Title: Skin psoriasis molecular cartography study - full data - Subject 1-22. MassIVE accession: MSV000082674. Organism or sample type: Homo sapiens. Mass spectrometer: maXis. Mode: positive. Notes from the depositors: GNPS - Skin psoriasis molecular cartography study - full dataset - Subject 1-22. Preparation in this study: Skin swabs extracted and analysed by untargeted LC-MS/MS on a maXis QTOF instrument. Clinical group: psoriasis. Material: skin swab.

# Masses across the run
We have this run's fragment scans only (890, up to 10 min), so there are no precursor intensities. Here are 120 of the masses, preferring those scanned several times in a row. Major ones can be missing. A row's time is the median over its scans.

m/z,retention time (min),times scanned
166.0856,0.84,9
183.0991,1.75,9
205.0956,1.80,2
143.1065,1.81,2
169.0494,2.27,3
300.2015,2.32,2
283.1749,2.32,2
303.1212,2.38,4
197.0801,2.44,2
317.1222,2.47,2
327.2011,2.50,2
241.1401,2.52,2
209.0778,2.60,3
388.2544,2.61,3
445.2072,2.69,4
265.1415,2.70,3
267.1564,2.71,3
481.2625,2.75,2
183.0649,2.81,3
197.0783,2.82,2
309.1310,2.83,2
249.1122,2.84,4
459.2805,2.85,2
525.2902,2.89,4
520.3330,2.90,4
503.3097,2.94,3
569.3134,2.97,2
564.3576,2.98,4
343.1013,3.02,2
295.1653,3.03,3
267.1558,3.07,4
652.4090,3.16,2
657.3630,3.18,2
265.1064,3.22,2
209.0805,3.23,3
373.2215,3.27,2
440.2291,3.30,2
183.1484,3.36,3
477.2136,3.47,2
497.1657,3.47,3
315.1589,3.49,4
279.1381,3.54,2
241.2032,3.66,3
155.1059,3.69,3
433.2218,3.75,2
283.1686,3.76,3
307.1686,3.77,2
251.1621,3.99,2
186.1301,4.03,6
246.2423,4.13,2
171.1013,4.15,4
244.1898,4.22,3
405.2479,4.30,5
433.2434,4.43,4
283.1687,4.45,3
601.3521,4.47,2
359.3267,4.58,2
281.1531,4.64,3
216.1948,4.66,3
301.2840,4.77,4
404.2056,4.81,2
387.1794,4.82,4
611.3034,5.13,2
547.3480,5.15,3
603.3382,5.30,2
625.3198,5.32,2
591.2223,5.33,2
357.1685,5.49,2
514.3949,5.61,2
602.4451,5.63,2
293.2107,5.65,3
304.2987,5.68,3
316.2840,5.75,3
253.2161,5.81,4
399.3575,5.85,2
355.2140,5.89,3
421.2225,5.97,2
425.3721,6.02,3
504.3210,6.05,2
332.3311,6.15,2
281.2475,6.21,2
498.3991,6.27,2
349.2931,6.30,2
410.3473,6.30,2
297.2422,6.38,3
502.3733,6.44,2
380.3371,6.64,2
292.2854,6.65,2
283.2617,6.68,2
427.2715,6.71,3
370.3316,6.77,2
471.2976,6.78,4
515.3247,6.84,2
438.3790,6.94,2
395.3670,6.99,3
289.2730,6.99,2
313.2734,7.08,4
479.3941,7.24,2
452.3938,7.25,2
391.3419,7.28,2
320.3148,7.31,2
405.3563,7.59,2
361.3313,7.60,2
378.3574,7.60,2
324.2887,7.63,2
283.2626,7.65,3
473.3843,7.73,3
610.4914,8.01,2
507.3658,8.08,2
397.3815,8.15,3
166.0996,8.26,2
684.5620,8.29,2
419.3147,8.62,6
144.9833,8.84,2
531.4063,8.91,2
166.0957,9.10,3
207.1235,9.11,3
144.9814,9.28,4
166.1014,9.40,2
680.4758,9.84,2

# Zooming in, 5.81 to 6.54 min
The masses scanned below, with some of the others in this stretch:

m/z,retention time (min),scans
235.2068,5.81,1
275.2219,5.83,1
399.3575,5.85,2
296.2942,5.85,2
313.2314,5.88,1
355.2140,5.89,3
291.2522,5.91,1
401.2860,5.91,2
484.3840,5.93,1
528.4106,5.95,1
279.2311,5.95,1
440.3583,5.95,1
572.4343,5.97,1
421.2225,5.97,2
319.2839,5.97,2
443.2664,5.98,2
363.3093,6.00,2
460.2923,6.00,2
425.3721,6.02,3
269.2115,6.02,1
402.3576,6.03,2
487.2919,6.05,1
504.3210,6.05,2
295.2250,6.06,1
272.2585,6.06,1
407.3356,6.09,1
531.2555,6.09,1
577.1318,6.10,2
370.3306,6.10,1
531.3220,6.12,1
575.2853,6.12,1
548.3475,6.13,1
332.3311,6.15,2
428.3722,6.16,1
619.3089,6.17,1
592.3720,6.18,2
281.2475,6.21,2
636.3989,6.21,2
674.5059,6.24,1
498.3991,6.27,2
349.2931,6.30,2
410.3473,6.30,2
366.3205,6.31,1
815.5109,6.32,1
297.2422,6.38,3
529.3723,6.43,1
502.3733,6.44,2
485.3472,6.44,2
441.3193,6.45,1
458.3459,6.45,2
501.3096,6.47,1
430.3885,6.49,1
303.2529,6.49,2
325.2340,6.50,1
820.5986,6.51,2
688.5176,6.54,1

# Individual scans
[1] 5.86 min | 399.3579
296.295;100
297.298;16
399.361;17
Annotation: [M+H]+ of C23H46N2O3; probably pendecamaine, CCCCCCCCCCCCCCCC(=O)NCCC[N+](C)(C)CC(=O)[O-] or a near isomer. Estimated probability 0.80. Class: Carboxylic acids and derivatives.
Peak assignments: m/z 399.361 C23H47N2O3+ precursor; m/z 296.295 C19H38NO+

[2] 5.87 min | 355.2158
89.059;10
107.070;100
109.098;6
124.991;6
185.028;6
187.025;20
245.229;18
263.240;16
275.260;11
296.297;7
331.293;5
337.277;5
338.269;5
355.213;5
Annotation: [M+H]+ of C16H34O6S; probably 2-(2-dodecoxyethoxy)ethyl hydrogen sulfate, CCCCCCCCCCCCOCCOCCOS(=O)(=O)O or a near isomer. Estimated probability 0.71. Class: Organic sulfuric acids and derivatives. This scan alone may not settle the call.
Peak assignments: m/z 355.213 C16H35O6S+ precursor; m/z 275.260 C16H35O3+ (SO3 lost); m/z 124.991 C2H5O4S+; m/z 107.070 C4H11O3+; m/z 89.059 C4H9O2+

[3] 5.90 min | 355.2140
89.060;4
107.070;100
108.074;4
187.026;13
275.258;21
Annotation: [M+H]+ of C16H34O6S; probably 2-(2-dodecoxyethoxy)ethyl hydrogen sulfate, CCCCCCCCCCCCOCCOCCOS(=O)(=O)O or a near isomer. Estimated probability 0.75. Class: Organic sulfuric acids and derivatives.
Peak assignments: m/z 275.258 C16H35O3+ (SO3 lost); m/z 187.026 C4H11O6S+; m/z 107.070 C4H11O3+; m/z 89.060 C4H9O2+

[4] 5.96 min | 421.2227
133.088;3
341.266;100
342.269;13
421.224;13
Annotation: [M+Na]+ of C18H38O7S; probably 2-[2-(2-dodecoxyethoxy)ethoxy]ethyl hydrogen sulfate, CCCCCCCCCCCCOCCOCCOCCOS(=O)(=O)O or a near isomer. Estimated probability 0.72.
Peak assignments: m/z 421.224 C18H38NaO7S+ precursor; m/z 341.266 C18H38NaO4+ (SO3 lost)

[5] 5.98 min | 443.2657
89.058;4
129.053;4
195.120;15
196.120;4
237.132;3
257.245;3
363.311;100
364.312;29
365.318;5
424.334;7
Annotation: Tentatively CCCCCCCCCCCCOCCOCCOCCOCCOS(=O)(=O)O or a related isomer (C20H42O8S, [M+H]+). This scan alone may not settle the call. Estimated probability 0.53.
Peak assignments: m/z 363.311 C20H43O5+ (SO3 lost); m/z 195.120 C12H19S+; m/z 89.058 C4H9O2+

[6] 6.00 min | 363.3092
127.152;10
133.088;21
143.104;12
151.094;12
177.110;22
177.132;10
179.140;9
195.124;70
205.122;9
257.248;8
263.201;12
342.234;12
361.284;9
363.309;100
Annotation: Ion formula C20H43O5+; adduct and structure open.

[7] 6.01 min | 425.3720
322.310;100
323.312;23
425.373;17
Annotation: Tentatively CCCCCCCCC=CCCCCCCCC(=O)NCCC[N+](C)(C)CC(=O)[O-] or a related isomer (C25H48N2O3, [M+H]+). Estimated probability 0.68.
Peak assignments: m/z 425.373 C25H49N2O3+ precursor; m/z 322.310 C21H40NO+

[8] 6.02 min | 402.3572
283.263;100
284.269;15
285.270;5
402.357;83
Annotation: Tentatively 2-hexadecanoyloxyethyl-bis(2-hydroxyethyl)-methylazanium, CCCCCCCCCCCCCCCC(=O)OCC[N+](C)(CCO)CCO or a related isomer (C23H48NO4, [M]+). Estimated probability 0.70.
Peak assignments: m/z 402.357 C23H48NO4+ precursor; m/z 283.263 C18H35O2+

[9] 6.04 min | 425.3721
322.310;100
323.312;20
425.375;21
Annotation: Tentatively CCCCCCCCC=CCCCCCCCC(=O)NCCC[N+](C)(C)CC(=O)[O-] or a related isomer (C25H48N2O3, [M+H]+). Estimated probability 0.68.
Peak assignments: m/z 425.375 C25H49N2O3+ precursor; m/z 322.310 C21H40NO+

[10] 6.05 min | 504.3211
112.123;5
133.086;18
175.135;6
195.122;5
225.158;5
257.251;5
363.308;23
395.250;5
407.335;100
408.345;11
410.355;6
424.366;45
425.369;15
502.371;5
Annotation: Tentatively C12-alkyl-5-ethoxy-sulfate, CCCCCCCCCCCCOCCOCCOCCOCCOCCOS(=O)(=O)O or a related isomer (C22H46O9S, [M+NH4]+). Estimated probability 0.57.
Peak assignments: m/z 407.335 C22H47O6+ (H3NO3S lost); m/z 363.308 C20H43O5+; m/z 195.122 C8H19O5+; m/z 133.086 C6H13O3+

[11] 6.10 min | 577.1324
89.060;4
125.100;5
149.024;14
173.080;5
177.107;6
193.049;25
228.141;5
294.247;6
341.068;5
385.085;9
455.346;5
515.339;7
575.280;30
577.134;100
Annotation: Ion formula probably C30H25O12+.

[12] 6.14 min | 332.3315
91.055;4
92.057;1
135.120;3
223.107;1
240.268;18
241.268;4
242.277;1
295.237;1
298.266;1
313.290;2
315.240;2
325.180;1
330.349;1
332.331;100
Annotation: [M]+ of C23H42N; probably Benzyl-dimethyl-tetradecylammonium, CCCCCCCCCCCCCC[N+](C)(C)Cc1ccccc1 or a near isomer. Estimated probability 0.87. Class: Benzene and substituted derivatives. This scan alone may not settle the call.
Structure candidates, most likely first: Benzyl-dimethyl-tetradecylammonium, CCCCCCCCCCCCCC[N+](C)(C)Cc1ccccc1 as [M]+ (35%); Piptamine(antibiotic), CCCCCCCCCCCCCCCN(C)Cc1ccccc1 as [M+H]+ (5%); N-benzylhexadecan-1-amine, CCCCCCCCCCCCCCCCNCc1ccccc1 as [M+H]+ (3%); none of these (57%)
Peak assignments: m/z 332.331 C23H42N+ precursor; m/z 240.268 C16H34N+ (C7H8 lost); m/z 91.055 C7H7+

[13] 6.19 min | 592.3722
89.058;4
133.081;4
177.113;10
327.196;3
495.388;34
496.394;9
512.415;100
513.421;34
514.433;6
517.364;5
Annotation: Ion formula probably C26H58NO11S+. This ion alone may not settle the call.

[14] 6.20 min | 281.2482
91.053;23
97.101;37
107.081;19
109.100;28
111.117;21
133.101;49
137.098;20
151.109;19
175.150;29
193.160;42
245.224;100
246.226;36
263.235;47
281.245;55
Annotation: Ion formula C18H33O2+; adduct and structure open.

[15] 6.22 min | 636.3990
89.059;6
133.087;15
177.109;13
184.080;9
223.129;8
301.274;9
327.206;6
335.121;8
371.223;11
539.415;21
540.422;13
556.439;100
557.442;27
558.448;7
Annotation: Likely formula C28H58O12S ([M+NH4]+, ion C28H62NO12S+).

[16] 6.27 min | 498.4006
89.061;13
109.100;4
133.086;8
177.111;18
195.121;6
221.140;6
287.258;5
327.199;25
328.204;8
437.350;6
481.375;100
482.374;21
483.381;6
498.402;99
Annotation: Likely formula C25H52O8 ([M+NH4]+, ion C25H56NO8+). Estimated probability 0.86.
Structure candidates for C25H52O8 [M+NH4]+, most likely first: CCCCCCCCCCCOCCOCCOCCOCCOCCOCCOCCO (50%); none of these (50%)
Peak assignments: m/z 498.402 C25H56NO8+ precursor; m/z 481.375 C25H53O8+ (NH3 lost); m/z 437.350 C23H49O7+ (C2H7NO lost); m/z 327.199 C14H31O8+; m/z 195.121 C8H19O5+; m/z 177.111 C8H17O4+; m/z 133.086 C6H13O3+; m/z 109.100 C8H13+

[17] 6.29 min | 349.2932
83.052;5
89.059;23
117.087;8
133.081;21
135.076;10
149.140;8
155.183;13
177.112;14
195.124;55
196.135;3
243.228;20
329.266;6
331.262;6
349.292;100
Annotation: Ion formula probably C19H41O5+. This scan alone may not settle the call.

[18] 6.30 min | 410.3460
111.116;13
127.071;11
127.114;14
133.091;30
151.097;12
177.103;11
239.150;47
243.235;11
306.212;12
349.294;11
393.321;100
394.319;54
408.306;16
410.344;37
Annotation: Likely formula C21H44O6 ([M+NH4]+, ion C21H48NO6+). Estimated probability 0.90. Class: Organooxygen compounds. This scan alone may not settle the call.
Structure candidates for C21H44O6 [M+NH4]+, most likely first: 2-[2-[2-[2-(2-undecoxyethoxy)ethoxy]ethoxy]ethoxy]ethanol, CCCCCCCCCCCOCCOCCOCCOCCOCCO (41%); CC(C)CCCCCCCCOCCOCCOCCOCCOCCO (8%); CCC(C)CCCCCCCOCCOCCOCCOCCOCCO (6%); CCCCCCCC(C)CCOCCOCCOCCOCCOCCO (3%); none of these (42%)
Peak assignments: m/z 410.344 C21H48NO6+ precursor; m/z 393.321 C21H45O6+ (NH3 lost); m/z 349.294 C19H41O5+ (C2H7NO lost); m/z 239.150 C10H23O6+; m/z 151.097 C6H15O4+; m/z 111.116 C8H15+

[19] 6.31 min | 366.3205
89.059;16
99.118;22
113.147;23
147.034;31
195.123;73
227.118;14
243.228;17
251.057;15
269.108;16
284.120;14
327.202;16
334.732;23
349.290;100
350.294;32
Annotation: Ion formula probably C19H44NO5+.

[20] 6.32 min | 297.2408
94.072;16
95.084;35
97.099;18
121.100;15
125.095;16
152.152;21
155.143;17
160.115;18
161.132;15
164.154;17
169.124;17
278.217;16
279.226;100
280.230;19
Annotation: Ion formula C18H33O3+; adduct and structure open. This scan alone may not settle the call. Some main peaks are unassigned, so the spectrum may be mixed.

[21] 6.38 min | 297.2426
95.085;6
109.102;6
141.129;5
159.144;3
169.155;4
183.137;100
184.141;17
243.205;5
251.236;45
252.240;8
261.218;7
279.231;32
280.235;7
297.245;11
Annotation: Likely formula C18H32O3 ([M+H]+, ion C18H33O3+). This scan alone may not settle the call. Estimated probability 0.74.
Peak assignments: m/z 297.245 C18H33O3+ precursor; m/z 279.231 C18H31O2+ (H2O lost); m/z 251.236 C17H31O+ (CH2O2 lost); m/z 183.137 C11H19O2+; m/z 109.102 C8H13+; m/z 95.085 C7H11+

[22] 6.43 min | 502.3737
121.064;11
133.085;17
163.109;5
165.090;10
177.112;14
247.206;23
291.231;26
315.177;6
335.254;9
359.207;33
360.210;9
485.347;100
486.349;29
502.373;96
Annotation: Likely formula C27H48O7 ([M+NH4]+, ion C27H52NO7+). Estimated probability 0.82.
Structure candidates for C27H48O7 [M+NH4]+, most likely first: CCCCCCC(C)(C)c1ccc(OCCOCCOCCOCCOCCOCCO)cc1 (50%); none of these (50%)
Peak assignments: m/z 502.373 C27H52NO7+ precursor; m/z 485.347 C27H49O7+ (NH3 lost); m/z 359.207 C18H31O7+; m/z 247.206 C17H27O+; m/z 165.090 C10H13O2+; m/z 121.064 C8H9O+

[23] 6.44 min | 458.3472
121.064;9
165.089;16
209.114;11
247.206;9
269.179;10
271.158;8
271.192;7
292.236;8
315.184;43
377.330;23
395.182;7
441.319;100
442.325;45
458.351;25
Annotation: Ion formula C25H48NO6+; adduct and structure open. This scan alone may not settle the call. Estimated probability 0.96.
Peak assignments: m/z 458.351 C25H48NO6+ precursor; m/z 441.319 C25H45O6+ (NH3 lost); m/z 377.330 C24H43NO2+•; m/z 271.192 C15H27O4+; m/z 247.206 C17H27O+; m/z 121.064 C8H9O+

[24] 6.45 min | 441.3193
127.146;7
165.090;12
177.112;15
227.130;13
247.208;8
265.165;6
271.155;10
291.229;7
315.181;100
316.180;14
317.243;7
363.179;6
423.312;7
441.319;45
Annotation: Ion formula probably C25H45O6+. This scan alone may not settle the call. Estimated probability 0.73.
Structure candidates for C25H44O6 [M+H]+, most likely first: CCCCCCCCCc1ccc(OCCOCCOCCOCCOCCO)cc1 (24%); CCCCCCCCCOCCOCCOCCOCCOCCOc1ccccc1 (3%); none of these (73%)
Peak assignments: m/z 441.319 C25H45O6+ precursor; m/z 423.312 C25H43O5+ (H2O lost); m/z 315.181 C16H27O6+; m/z 271.155 C14H23O5+; m/z 265.165 C12H25O6+; m/z 165.090 C10H13O2+

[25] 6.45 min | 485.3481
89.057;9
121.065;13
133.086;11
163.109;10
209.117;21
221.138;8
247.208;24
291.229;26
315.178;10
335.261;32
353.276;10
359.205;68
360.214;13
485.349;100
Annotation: Elutes with scan 22, and the two masses fit one molecule, C27H48O7, as [M+NH4]+ there and [M+H]+ here. The ion is then C27H49O7+.

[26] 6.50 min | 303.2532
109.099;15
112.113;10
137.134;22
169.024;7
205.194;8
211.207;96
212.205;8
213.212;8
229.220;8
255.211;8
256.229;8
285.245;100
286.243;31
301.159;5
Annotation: Ion formula C17H35O4+; adduct and structure open. This scan alone may not settle the call.

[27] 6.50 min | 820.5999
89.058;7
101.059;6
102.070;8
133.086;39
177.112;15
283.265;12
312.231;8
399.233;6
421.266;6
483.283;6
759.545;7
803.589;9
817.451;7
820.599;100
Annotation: Ion formula probably C40H86NO15+. The call may need more than this one scan. Estimated probability 0.52.
Structure candidates for C40H82O15 [M+NH4]+, most likely first: CCCCCCCCCCCCOCCOCCOCCOCCOCCOCCOCCOCCOCCOCCOCCOCCOCCOCCO (25%); none of these (75%)
Peak assignments: m/z 820.599 C40H86NO15+ precursor; m/z 759.545 C38H79O14+ (C2H7NO lost); m/z 399.233 C28H31O2+; m/z 312.231 C21H30NO+; m/z 283.265 C18H35O2+; m/z 177.112 C8H17O4+; m/z 133.086 C6H13O3+; m/z 101.059 C5H9O2+

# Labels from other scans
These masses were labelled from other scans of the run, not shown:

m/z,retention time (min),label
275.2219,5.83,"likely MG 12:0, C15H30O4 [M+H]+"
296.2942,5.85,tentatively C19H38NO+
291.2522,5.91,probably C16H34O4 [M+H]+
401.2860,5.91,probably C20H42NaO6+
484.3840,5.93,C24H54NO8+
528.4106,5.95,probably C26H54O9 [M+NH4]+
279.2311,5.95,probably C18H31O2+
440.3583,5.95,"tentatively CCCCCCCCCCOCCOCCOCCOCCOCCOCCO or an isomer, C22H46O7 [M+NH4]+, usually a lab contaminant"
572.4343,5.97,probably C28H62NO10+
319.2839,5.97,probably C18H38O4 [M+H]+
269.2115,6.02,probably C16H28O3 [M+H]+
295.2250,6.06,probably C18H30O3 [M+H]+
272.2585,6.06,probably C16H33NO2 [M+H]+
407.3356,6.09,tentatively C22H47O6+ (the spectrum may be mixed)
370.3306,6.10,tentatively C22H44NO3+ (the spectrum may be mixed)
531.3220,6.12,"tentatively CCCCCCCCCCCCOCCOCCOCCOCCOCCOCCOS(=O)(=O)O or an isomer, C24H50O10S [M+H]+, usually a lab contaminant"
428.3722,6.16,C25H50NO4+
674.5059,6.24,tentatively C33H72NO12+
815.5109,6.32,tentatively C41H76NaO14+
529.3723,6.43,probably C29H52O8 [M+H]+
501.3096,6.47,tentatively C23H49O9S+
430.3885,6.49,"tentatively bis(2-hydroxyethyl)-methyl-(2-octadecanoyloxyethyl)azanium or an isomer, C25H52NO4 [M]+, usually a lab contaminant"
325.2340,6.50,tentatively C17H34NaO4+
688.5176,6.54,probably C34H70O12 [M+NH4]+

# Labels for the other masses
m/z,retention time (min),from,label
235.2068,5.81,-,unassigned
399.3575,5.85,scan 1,"likely pendecamaine or an isomer, C23H46N2O3 [M+H]+, usually a lab contaminant"
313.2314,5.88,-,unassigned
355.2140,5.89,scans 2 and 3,"likely 2-(2-dodecoxyethoxy)ethyl hydrogen sulfate or an isomer, C16H34O6S [M+H]+, usually a lab contaminant"
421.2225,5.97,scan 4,"likely 2-[2-(2-dodecoxyethoxy)ethoxy]ethyl hydrogen sulfate or an isomer, C18H38O7S [M+Na]+, usually a lab contaminant"
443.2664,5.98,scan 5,"tentatively CCCCCCCCCCCCOCCOCCOCCOCCOS(=O)(=O)O or an isomer, C20H42O8S [M+H]+, usually a lab contaminant"
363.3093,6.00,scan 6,probably C20H43O5+
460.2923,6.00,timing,"probably [M+NH4]+ of the molecule that gives 443.2664 (tentatively CCCCCCCCCCCCOCCOCCOCCOCCOS(=O)(=O)O or an isomer), usually a lab contaminant"
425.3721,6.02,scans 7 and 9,"tentatively CCCCCCCCC=CCCCCCCCC(=O)NCCC[N+](C)(C)CC(=O)[O-] or an isomer, C25H48N2O3 [M+H]+, usually a lab contaminant"
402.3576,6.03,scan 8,"tentatively 2-hexadecanoyloxyethyl-bis(2-hydroxyethyl)-methylazanium or an isomer, C23H48NO4 [M]+, usually a lab contaminant"
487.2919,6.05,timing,"probably [M+H]+ of the molecule that gives 504.3210 (tentatively C12-alkyl-5-ethoxy-sulfate or an isomer), usually a lab contaminant"
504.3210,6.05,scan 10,"tentatively C12-alkyl-5-ethoxy-sulfate or an isomer, C22H46O9S [M+NH4]+, usually a lab contaminant"
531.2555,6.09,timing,"probably [M+2Na-H]+ of the molecule that gives 504.3210 (tentatively C12-alkyl-5-ethoxy-sulfate or an isomer), usually a lab contaminant"
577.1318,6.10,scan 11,tentatively C30H25O12+
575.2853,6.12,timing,"probably [M+2Na-H]+ of the molecule that gives 531.3220 (tentatively CCCCCCCCCCCCOCCOCCOCCOCCOCCOCCOS(=O)(=O)O or an isomer), usually a lab contaminant"
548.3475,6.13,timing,"probably [M+NH4]+ of the molecule that gives 531.3220 (tentatively CCCCCCCCCCCCOCCOCCOCCOCCOCCOCCOS(=O)(=O)O or an isomer), usually a lab contaminant"
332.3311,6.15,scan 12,"likely Benzyl-dimethyl-tetradecylammonium or an isomer, C23H42N [M]+, usually a lab contaminant"
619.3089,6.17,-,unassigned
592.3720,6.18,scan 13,"tentatively C26H58NO11S+, in a PEG-type series, so probably a contaminant"
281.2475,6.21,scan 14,probably C18H33O2+
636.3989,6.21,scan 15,"probably C28H58O12S [M+NH4]+, in a PEG-type series, so probably a contaminant"
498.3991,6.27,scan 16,probably C25H52O8 [M+NH4]+
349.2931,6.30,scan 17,tentatively C19H41O5+
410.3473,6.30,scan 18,probably C21H44O6 [M+NH4]+
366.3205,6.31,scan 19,tentatively C19H44NO5+
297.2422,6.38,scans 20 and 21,probably C18H32O3 [M+H]+
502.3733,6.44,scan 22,probably C27H48O7 [M+NH4]+
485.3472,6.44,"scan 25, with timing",probably [M+H]+ of the molecule that gives 502.3733 (C27H48O7)
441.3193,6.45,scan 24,tentatively C25H45O6+
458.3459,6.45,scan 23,probably C25H48NO6+
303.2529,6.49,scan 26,probably C17H35O4+
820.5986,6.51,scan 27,tentatively C40H86NO15+

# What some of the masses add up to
- At 5.98 min, 2 masses probably come from one molecule, tentatively CCCCCCCCCCCCOCCOCCOCCOCCOS(=O)(=O)O or an isomer (C20H42O8S), usually a lab contaminant: 443.2664 [M+H]+ and 460.2923 [M+NH4]+.
- At 6.05 min, 3 masses probably come from one molecule, tentatively C12-alkyl-5-ethoxy-sulfate or an isomer (C22H46O9S), usually a lab contaminant: 504.3210 [M+NH4]+, 487.2919 [M+H]+ and 531.2555 [M+2Na-H]+.
- At 6.12 min, 3 masses probably come from one molecule, tentatively CCCCCCCCCCCCOCCOCCOCCOCCOCCOCCOS(=O)(=O)O or an isomer (C24H50O10S), usually a lab contaminant: 531.3220 [M+H]+, 548.3475 [M+NH4]+ and 575.2853 [M+2Na-H]+.
- At 6.44 min, 2 masses probably come from one molecule, C27H48O7: 502.3733 [M+NH4]+ and 485.3472 [M+H]+.